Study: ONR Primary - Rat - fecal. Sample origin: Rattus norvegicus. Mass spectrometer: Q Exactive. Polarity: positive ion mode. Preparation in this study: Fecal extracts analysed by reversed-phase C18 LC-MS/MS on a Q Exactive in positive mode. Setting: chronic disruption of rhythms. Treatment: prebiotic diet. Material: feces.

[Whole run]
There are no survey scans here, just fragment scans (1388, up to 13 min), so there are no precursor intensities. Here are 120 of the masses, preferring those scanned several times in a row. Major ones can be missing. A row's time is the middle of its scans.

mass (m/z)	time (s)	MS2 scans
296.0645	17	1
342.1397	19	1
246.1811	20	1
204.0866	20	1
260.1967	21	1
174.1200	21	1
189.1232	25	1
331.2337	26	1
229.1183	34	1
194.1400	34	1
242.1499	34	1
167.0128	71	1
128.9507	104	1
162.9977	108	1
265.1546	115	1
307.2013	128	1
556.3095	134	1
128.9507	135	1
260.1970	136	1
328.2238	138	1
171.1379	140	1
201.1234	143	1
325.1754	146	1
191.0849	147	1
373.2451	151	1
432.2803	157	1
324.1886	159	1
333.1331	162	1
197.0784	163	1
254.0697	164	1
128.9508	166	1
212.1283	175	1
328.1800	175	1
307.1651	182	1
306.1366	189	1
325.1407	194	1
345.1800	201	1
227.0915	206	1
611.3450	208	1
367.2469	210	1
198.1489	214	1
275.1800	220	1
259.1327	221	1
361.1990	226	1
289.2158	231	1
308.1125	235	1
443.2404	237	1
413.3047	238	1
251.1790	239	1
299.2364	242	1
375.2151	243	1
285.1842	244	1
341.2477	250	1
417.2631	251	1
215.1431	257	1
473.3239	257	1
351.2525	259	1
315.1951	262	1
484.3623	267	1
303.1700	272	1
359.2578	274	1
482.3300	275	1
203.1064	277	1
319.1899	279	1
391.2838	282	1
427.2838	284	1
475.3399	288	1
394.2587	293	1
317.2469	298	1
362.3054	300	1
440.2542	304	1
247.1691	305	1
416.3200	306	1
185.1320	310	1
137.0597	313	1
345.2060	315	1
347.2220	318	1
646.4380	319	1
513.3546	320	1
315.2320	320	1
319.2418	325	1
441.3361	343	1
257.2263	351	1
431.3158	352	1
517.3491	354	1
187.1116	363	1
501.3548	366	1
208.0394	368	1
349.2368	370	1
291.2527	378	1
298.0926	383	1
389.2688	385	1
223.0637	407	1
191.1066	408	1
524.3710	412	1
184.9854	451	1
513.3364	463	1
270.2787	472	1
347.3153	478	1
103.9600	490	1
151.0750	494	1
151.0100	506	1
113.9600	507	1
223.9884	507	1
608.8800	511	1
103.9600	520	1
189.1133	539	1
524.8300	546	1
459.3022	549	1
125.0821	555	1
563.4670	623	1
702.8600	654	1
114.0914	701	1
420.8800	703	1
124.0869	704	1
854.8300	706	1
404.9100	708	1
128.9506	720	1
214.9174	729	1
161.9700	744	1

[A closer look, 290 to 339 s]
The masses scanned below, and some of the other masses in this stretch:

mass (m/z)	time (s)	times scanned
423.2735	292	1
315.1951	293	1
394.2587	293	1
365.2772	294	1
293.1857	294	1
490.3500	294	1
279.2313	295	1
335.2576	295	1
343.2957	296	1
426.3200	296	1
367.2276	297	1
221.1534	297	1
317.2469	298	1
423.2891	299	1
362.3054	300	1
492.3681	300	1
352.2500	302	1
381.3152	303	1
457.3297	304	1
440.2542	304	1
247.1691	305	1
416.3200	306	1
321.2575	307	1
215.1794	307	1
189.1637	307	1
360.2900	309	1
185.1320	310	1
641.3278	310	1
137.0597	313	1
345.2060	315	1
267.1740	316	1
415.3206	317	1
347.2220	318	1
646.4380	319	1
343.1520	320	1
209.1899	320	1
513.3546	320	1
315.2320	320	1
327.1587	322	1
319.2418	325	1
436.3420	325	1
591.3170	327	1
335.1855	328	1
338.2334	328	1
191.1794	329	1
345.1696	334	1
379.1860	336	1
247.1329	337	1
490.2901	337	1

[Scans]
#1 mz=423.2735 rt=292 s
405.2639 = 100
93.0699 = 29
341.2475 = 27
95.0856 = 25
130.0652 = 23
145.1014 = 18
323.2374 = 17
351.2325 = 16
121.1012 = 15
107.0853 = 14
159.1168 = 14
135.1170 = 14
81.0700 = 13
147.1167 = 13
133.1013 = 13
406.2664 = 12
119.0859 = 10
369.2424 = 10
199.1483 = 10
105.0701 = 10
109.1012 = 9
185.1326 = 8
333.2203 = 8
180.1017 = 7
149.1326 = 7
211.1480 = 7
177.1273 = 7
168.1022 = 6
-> Likely formula C24H38O6 ([M+H]+, ion C24H39O6+). Confidence 0.93.
Peak assignments:
81.0700: C6H9+
93.0699: C7H9+
95.0856: C7H11+
105.0701: C8H9+
107.0853: C8H11+
109.1012: C8H13+
119.0859: C9H11+
121.1012: C9H13+
133.1013: C10H13+
135.1170: C10H15+
145.1014: C11H13+
147.1167: C11H15+
149.1326: C11H17+
159.1168: C12H15+
177.1273: C12H17O+
185.1326: C14H17+
199.1483: C15H19+
211.1480: C16H19+
323.2374: C23H31O+
333.2203: C24H29O+
341.2475: C23H33O2+
351.2325: C24H31O2+
369.2424: C24H33O3+ loss of 3 H2O
405.2639: C24H37O5+ loss of H2O

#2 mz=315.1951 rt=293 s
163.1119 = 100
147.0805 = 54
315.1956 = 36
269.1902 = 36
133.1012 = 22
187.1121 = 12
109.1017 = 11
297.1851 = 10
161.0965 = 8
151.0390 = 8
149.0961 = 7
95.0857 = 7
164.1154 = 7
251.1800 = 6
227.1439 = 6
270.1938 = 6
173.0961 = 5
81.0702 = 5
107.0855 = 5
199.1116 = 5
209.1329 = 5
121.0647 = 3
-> Composition C20H27O3+; not identified further. Confidence 1.00.
Peak assignments:
81.0702: C6H9+
95.0857: C7H11+
107.0855: C8H11+
109.1017: C8H13+
133.1012: C10H13+
147.0805: C10H11O+
149.0961: C10H13O+
151.0390: C8H7O3+
161.0965: C11H13O+
163.1119: C11H15O+
173.0961: C12H13O+
187.1121: C13H15O+
199.1116: C14H15O+
209.1329: C16H17+
227.1439: C16H19O+ loss of C4H8O2
251.1800: C19H23+ loss of CH2O2 + H2O
269.1902: C19H25O+ loss of CH2O2
297.1851: C20H25O2+ loss of H2O
315.1956: C20H27O3+ precursor
Ranked candidates for C20H26O3 [M+H]+:
CC(C)c1ccc2c(c1)C(=O)CC1C(C)(C(=O)O)CCCC21C (0.10)
12-Oxograndiflorenic acid, C=C1CC23CCC4C(C)(C(=O)O)CCCC4(C)C2=CC(=O)C1C3 (0.04)
not listed (0.86)

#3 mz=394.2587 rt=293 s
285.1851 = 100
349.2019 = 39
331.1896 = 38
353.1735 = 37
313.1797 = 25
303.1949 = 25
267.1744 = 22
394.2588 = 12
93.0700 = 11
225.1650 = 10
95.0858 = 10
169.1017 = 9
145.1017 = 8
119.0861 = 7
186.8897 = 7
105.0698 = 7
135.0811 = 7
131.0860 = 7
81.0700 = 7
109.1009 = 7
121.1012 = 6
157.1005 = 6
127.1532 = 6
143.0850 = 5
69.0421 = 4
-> Likely formula C22H32O5 ([M+NH4]+, ion C22H36NO5+). Confidence 0.96.
Peak assignments:
81.0700: C6H9+
93.0700: C7H9+
95.0858: C7H11+
105.0698: C8H9+
109.1009: C8H13+
119.0861: C9H11+
121.1012: C9H13+
131.0860: C10H11+
135.0811: C9H11O+
143.0850: C11H11+
145.1017: C11H13+
157.1005: C12H13+
169.1017: C13H13+
267.1744: C19H23O+
285.1851: C19H25O2+
303.1949: C19H27O3+ loss of C3H9NO2
313.1797: C20H25O3+
331.1896: C20H27O4+
349.2019: C20H29O5+ loss of C2H7N
394.2588: C22H36NO5+ precursor
Ranked candidates for C22H32O5 [M+NH4]+:
CCOC1C=C(CCC2(C)C(C)CCC3(C)C(C(=O)O)=CCCC32)C(=O)O1 (0.07)
CCOC1OC(=O)C2=C1C1(C)CCC3C(C)(C(=O)O)CCCC3(C)C1CC2 (in silico) (0.04)
CCOC12CC3C(CCC4C(C)(C(=O)O)CCCC34C)C(C)C1=CC(=O)O2 (in silico) (0.03)
not listed (0.86)

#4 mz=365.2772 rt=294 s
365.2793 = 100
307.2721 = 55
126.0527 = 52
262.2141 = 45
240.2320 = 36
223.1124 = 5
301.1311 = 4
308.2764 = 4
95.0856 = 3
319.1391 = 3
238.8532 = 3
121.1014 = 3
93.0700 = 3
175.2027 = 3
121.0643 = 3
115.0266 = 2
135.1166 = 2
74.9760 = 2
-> Lauramidopropyl betaine, CCCCCCCCCCCC(=O)NCCC[N+](C)(C)CC(=O)[O-] or a close isomer (C19H38N2O3, [M+Na]+). Confidence 0.93. Likely class: Carboxylic acids and derivatives.
Peak assignments:
93.0700: C7H9+
95.0856: C7H11+
121.0643: C8H9O+
121.1014: C9H13+
126.0527: C4H9NNaO2+
135.1166: C10H15+
240.2320: C15H30NO+
262.2141: C15H29NNaO+
307.2721: C17H36N2NaO+ loss of C2H2O2
365.2793: C19H38N2NaO3+ precursor

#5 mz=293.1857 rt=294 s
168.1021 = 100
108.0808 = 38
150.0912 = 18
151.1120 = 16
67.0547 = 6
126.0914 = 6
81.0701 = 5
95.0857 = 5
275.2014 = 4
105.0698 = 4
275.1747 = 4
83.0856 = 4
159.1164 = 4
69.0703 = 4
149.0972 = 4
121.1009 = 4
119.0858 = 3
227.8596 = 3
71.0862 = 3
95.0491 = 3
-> Composition C16H25N2O3+; not identified further. Confidence 0.98.
Peak assignments:
67.0547: C5H7+
81.0701: C6H9+
83.0856: C6H11+
95.0857: C7H11+
105.0698: C8H9+
108.0808: C7H10N+
126.0914: C7H12NO+
150.0912: C9H12NO+
151.1120: C10H15O+
159.1164: C12H15+
168.1021: C9H14NO2+
275.1747: C16H23N2O2+ loss of H2O

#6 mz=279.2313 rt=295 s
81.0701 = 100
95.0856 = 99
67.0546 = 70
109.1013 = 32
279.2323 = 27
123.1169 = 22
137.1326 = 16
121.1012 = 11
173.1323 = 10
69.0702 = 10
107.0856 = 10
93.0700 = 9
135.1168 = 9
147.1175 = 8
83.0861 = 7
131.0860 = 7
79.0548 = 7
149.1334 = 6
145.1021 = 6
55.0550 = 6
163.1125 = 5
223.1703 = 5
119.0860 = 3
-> Composition C18H31O2+; not identified further. Confidence 1.00. Likely class: Fatty Acyls.
Peak assignments:
55.0550: C4H7+
67.0546: C5H7+
69.0702: C5H9+
79.0548: C6H7+
81.0701: C6H9+
83.0861: C6H11+
93.0700: C7H9+
95.0856: C7H11+
107.0856: C8H11+
109.1013: C8H13+
121.1012: C9H13+
123.1169: C9H15+
131.0860: C10H11+
135.1168: C10H15+
137.1326: C10H17+
145.1021: C11H13+
147.1175: C11H15+
149.1334: C11H17+
163.1125: C11H15O+
223.1703: C14H23O2+ loss of C4H8
279.2323: C18H31O2+ precursor

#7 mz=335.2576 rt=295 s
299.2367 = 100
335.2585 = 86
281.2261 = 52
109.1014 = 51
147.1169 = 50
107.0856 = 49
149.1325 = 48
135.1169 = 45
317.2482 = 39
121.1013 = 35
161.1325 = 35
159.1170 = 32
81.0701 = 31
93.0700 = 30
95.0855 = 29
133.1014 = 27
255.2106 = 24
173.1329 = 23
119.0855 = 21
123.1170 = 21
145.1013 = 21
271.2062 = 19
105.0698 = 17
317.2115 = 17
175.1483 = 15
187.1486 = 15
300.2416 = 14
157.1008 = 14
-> C21H34O3, [M+H]+: 11-Keto-pregnanediol or an isomer (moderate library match). CC(O)C1CCC2C3CCC4CC(O)CCC4(C)C3C(=O)CC12C.
Peak assignments:
95.0855: C7H11+
105.0698: C8H9+
107.0856: C8H11+
109.1014: C8H13+
119.0855: C9H11+
121.1013: C9H13+
123.1170: C9H15+
133.1014: C10H13+
135.1169: C10H15+
145.1013: C11H13+
147.1169: C11H15+
149.1325: C11H17+
157.1008: C12H13+
159.1170: C12H15+
161.1325: C12H17+
173.1329: C13H17+
175.1483: C13H19+
187.1486: C14H19+
255.2106: C19H27+
281.2261: C21H29+ loss of 3 H2O
299.2367: C21H31O+ loss of 2 H2O
317.2482: C21H33O2+ loss of H2O
335.2585: C21H35O3+ precursor

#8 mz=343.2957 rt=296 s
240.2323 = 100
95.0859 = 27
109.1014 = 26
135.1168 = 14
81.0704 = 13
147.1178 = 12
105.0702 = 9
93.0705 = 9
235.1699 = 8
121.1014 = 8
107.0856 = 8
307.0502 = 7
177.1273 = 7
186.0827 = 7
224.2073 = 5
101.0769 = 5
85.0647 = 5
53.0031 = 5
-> Elutes with scan 4, and together they fit one molecule, C19H38N2O3, as [M+Na]+ there and [M+H]+ here. That would make the ion C19H39N2O3+.
Peak assignments:
53.0031: C3HO+
81.0704: C6H9+
85.0647: C5H9O+
93.0705: C7H9+
95.0859: C7H11+
105.0702: C8H9+
107.0856: C8H11+
109.1014: C8H13+
121.1014: C9H13+
135.1168: C10H15+
147.1178: C11H15+
177.1273: C12H17O+
240.2323: C15H30NO+

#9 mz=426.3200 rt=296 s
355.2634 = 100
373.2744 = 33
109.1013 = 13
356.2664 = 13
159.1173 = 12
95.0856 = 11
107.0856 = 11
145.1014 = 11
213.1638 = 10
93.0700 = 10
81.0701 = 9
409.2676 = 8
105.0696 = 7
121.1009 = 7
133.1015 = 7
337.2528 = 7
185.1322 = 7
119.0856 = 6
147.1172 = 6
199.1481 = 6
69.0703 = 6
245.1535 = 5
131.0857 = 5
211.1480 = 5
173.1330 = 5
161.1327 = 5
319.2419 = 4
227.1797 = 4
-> Level 3: C24H40O5 | [M+NH4]+ | cholic acid or isomer | CC(CCC(=O)O)C1CCC2C3C(O)CC4CC(O)CCC4(C)C3CC(O)C12C. Compound class: Lipids and lipid-like molecules > Steroids and steroid derivatives.
Peak assignments:
81.0701: C6H9+
93.0700: C7H9+
95.0856: C7H11+
105.0696: C8H9+
107.0856: C8H11+
109.1013: C8H13+
119.0856: C9H11+
121.1009: C9H13+
131.0857: C10H11+
133.1015: C10H13+
145.1014: C11H13+
147.1172: C11H15+
159.1173: C12H15+
161.1327: C12H17+
173.1330: C13H17+
185.1322: C14H17+
199.1481: C15H19+
211.1480: C16H19+
213.1638: C16H21+
227.1797: C17H23+
337.2528: C24H33O+
355.2634: C24H35O2+
373.2744: C24H37O3+ loss of 2 H2O + NH3

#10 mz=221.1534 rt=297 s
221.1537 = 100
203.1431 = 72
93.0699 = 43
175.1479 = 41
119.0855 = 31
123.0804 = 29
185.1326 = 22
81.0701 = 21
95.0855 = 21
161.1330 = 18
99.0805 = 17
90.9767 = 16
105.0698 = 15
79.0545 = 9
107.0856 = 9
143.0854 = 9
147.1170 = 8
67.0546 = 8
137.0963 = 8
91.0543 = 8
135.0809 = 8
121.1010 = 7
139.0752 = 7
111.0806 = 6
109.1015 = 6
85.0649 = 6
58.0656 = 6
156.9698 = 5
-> Composition C14H21O2+; not identified further. Confidence 1.00.
Peak assignments:
67.0546: C5H7+
79.0545: C6H7+
81.0701: C6H9+
85.0649: C5H9O+
91.0543: C7H7+
93.0699: C7H9+
95.0855: C7H11+
99.0805: C6H11O+
105.0698: C8H9+
107.0856: C8H11+
109.1015: C8H13+
111.0806: C7H11O+
119.0855: C9H11+
121.1010: C9H13+
123.0804: C8H11O+ loss of C6H10O
135.0809: C9H11O+ loss of C5H10O
137.0963: C9H13O+ loss of C5H8O
139.0752: C8H11O2+ loss of C6H10
143.0854: C11H11+
147.1170: C11H15+ loss of C3H6O2
161.1330: C12H17+ loss of C2H4O2
175.1479: C13H19+ loss of CH2O2
185.1326: C14H17+ loss of 2 H2O
203.1431: C14H19O+ loss of H2O
221.1537: C14H21O2+ precursor

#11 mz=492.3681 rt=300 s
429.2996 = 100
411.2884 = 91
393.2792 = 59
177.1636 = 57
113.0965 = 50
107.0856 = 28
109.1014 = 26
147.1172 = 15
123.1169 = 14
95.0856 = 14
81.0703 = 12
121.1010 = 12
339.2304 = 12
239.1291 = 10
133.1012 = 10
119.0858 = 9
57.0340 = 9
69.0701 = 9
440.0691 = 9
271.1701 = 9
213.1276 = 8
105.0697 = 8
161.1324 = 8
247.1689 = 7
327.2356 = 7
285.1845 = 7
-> Composition C29H50NO5+; not identified further. Confidence 1.00.
Peak assignments:
57.0340: C3H5O+
69.0701: C5H9+
81.0703: C6H9+
95.0856: C7H11+
105.0697: C8H9+
107.0856: C8H11+
109.1014: C8H13+
113.0965: C7H13O+
119.0858: C9H11+
121.1010: C9H13+
123.1169: C9H15+
133.1012: C10H13+
147.1172: C11H15+
161.1324: C12H17+
177.1636: C13H21+
213.1276: C15H17O+
239.1291: C13H19O4+
247.1689: C16H23O2+
393.2792: C27H37O2+
411.2884: C27H39O3+
429.2996: C27H41O4+

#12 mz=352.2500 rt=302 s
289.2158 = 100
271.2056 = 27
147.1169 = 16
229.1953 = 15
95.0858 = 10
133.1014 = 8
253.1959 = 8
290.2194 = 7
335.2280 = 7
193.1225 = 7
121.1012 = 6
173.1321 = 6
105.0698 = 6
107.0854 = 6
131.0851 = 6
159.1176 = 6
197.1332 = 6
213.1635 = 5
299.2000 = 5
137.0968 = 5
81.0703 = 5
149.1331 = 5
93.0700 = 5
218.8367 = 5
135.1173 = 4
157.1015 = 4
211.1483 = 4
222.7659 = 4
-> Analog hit: Oxandrolone | CC12COC(=O)CC1CCC1C2CCC2(C)C1CCC2(C)O | [M+NH4]+ | delta +27.9949 | +CO. Formula C20H30O4, [M+NH4]+. The scaffold is a hypothesis.
Peak assignments:
81.0703: C6H9+
93.0700: C7H9+
95.0858: C7H11+
105.0698: C8H9+
107.0854: C8H11+
121.1012: C9H13+
133.1014: C10H13+
135.1173: C10H15+
137.0968: C9H13O+
149.1331: C11H17+
159.1176: C12H15+
229.1953: C17H25+
253.1959: C19H25+
271.2056: C19H27O+
289.2158: C19H29O2+ loss of CH5NO2
299.2000: C20H27O2+ loss of 2 H2O + NH3

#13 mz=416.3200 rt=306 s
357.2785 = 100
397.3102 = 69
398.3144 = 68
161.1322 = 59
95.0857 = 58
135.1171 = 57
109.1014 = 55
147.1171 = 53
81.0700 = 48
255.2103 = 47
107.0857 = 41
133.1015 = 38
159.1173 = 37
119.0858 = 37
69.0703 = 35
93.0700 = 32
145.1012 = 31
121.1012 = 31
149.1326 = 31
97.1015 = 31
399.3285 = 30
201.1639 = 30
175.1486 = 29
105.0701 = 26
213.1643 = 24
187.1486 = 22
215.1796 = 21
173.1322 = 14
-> Small ions: 173.1322 C13H17+, 161.1322 C12H17+, 159.1173 C12H15+, 149.1326 C11H17+, 147.1171 C11H15+, 145.1012 C11H13+, 135.1171 C10H15+, 133.1015 C10H13+, 121.1012 C9H13+, 119.0858 C9H11+, 109.1014 C8H13+, 107.0857 C8H11+, 105.0701 C8H9+, 97.1015 C7H13+, 95.0857 C7H11+, 93.0700 C7H9+, 81.0700 C6H9+, 69.0703 C5H9+.

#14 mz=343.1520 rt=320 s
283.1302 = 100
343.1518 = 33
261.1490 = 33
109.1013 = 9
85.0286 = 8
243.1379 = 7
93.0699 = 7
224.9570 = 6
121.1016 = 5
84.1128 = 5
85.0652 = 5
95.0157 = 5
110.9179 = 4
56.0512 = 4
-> Tentative composition C18H24NaO5+. Confidence 0.82.
Peak assignments:
85.0286: C4H5O2+
85.0652: C5H9O+
93.0699: C7H9+
109.1013: C8H13+
121.1016: C9H13+
243.1379: C16H19O2+
261.1490: C16H21O3+ loss of C2H3NaO2
283.1302: C16H20NaO3+ loss of C2H4O2
343.1518: C18H24NaO5+ precursor

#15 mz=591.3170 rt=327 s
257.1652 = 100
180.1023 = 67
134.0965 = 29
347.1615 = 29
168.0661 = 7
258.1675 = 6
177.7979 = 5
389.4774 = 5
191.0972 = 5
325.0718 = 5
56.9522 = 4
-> Likely formula C33H42N4O6 ([M+H]+, ion C33H43N4O6+). Confidence 0.93. Likely class: Tetrapyrroles and derivatives.
Peak assignments:
134.0965: C9H12N+
168.0661: C8H10NO3+
180.1023: C10H14NO2+
257.1652: C16H21N2O+
347.1615: C18H23N2O5+

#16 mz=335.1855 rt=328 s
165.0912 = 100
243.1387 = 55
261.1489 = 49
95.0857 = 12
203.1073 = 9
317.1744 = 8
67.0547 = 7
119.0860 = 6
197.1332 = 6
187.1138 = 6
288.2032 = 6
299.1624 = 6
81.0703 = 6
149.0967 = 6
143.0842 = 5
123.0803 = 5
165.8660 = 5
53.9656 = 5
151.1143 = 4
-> Composition C19H27O5+; not identified further. Confidence 0.95.
Peak assignments:
67.0547: C5H7+
81.0703: C6H9+
95.0857: C7H11+
119.0860: C9H11+
123.0803: C8H11O+
149.0967: C10H13O+
165.0912: C10H13O2+
197.1332: C15H17+
203.1073: C13H15O2+
243.1387: C16H19O2+ loss of C3H8O3
261.1489: C16H21O3+ loss of C3H6O2
317.1744: C19H25O4+ loss of H2O

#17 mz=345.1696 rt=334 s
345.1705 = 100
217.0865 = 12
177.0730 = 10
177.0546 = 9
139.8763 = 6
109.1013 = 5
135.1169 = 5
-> Composition C20H25O5+; not identified further. Confidence 0.96.
Peak assignments:
109.1013: C8H13+
135.1169: C10H15+
177.0546: C10H9O3+
217.0865: C13H13O3+
345.1705: C20H25O5+ precursor

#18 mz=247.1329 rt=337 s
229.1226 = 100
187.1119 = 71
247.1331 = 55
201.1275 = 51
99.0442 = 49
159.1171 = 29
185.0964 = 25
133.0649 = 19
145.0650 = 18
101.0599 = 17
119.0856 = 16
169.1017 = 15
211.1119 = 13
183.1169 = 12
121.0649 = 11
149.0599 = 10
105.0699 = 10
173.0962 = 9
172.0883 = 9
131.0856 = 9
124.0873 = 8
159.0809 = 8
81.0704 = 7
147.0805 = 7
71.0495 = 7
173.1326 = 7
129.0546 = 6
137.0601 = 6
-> Composition C15H19O3+; not identified further. Confidence 1.00.
Peak assignments:
71.0495: C4H7O+
81.0704: C6H9+
99.0442: C5H7O2+
101.0599: C5H9O2+
105.0699: C8H9+
119.0856: C9H11+
121.0649: C8H9O+
129.0546: C6H9O3+
131.0856: C10H11+
133.0649: C9H9O+
137.0601: C8H9O2+
145.0650: C10H9O+
147.0805: C10H11O+
149.0599: C9H9O2+ loss of C6H10O
159.0809: C11H11O+ loss of C4H8O2
159.1171: C12H15+ loss of C3H4O3
169.1017: C13H13+ loss of C2H6O3
173.0962: C12H13O+ loss of C3H6O2
173.1326: C13H17+ loss of C2H2O3
183.1169: C14H15+ loss of CH2O2 + H2O
185.0964: C13H13O+ loss of C2H6O2
187.1119: C13H15O+ loss of C2H4O2
201.1275: C14H17O+ loss of CH2O2
211.1119: C15H15O+ loss of 2 H2O
229.1226: C15H17O2+ loss of H2O
247.1331: C15H19O3+ precursor

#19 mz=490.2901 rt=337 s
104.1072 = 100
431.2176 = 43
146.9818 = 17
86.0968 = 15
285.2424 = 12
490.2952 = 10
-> C22H46NO7P, seen as [M+Na]+: LPC 14:0. Branching and the place of the chain on the backbone are not determined. (lysophosphatidylcholine).
Peak assignments:
86.0968: C5H12N+
104.1072: C5H14NO+
146.9818: C2H5NaO4P+
285.2424: C17H33O3+
431.2176: C19H37NaO7P+ loss of C3H9N
490.2952: C22H46NNaO7P+ precursor

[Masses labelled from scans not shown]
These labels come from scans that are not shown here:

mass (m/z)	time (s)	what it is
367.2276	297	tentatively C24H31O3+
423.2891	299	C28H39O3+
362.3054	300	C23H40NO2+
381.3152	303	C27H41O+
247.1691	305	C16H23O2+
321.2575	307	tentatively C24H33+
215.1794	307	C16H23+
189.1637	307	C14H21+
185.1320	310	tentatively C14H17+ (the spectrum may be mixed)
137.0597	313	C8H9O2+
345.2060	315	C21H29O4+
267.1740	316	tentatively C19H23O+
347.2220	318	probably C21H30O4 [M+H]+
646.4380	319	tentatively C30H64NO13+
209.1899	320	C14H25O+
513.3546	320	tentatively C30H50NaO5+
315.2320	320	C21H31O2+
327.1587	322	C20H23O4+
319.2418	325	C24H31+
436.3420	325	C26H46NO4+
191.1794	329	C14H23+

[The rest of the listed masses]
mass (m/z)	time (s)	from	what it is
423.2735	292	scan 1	probably C24H38O6 [M+H]+
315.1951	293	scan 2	C20H27O3+
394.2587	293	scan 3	probably C22H32O5 [M+NH4]+
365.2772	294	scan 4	Lauramidopropyl betaine or an isomer, C19H38N2O3 [M+Na]+, usually a lab contaminant
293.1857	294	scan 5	C16H25N2O3+
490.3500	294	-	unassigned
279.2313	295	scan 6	C18H31O2+
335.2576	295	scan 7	tentatively 11-Keto-pregnanediol or an isomer, C21H34O3 [M+H]+
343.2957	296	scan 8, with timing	probably [M+H]+ of the molecule that gives 365.2772 (Lauramidopropyl betaine or an isomer), usually a lab contaminant
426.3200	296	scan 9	tentatively cholic acid or an isomer, C24H40O5 [M+NH4]+
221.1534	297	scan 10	C14H21O2+
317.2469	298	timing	probably [M+H-H2O]+ of the molecule that gives 335.2576 (tentatively 11-Keto-pregnanediol or an isomer)
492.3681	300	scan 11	C29H50NO5+
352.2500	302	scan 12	probably C20H30O4 [M+NH4]+
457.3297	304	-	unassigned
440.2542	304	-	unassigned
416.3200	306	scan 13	unassigned
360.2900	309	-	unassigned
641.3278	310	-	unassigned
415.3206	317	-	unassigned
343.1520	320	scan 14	tentatively C18H24NaO5+
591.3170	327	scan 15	probably C33H42N4O6 [M+H]+
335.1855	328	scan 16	C19H27O5+
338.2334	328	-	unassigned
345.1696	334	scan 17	C20H25O5+
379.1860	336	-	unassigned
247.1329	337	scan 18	C15H19O3+
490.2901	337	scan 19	putatively LPC 14:0, C22H46NO7P [M+Na]+

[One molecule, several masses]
- At 294 s, 2 masses probably come from one molecule, Lauramidopropyl betaine or an isomer (C19H38N2O3), usually a lab contaminant: 365.2772 [M+Na]+ and 343.2957 [M+H]+.
- At 295 s, 2 masses probably come from one molecule, tentatively 11-Keto-pregnanediol or an isomer (C21H34O3): 335.2576 [M+H]+ and 317.2469 [M+H-H2O]+.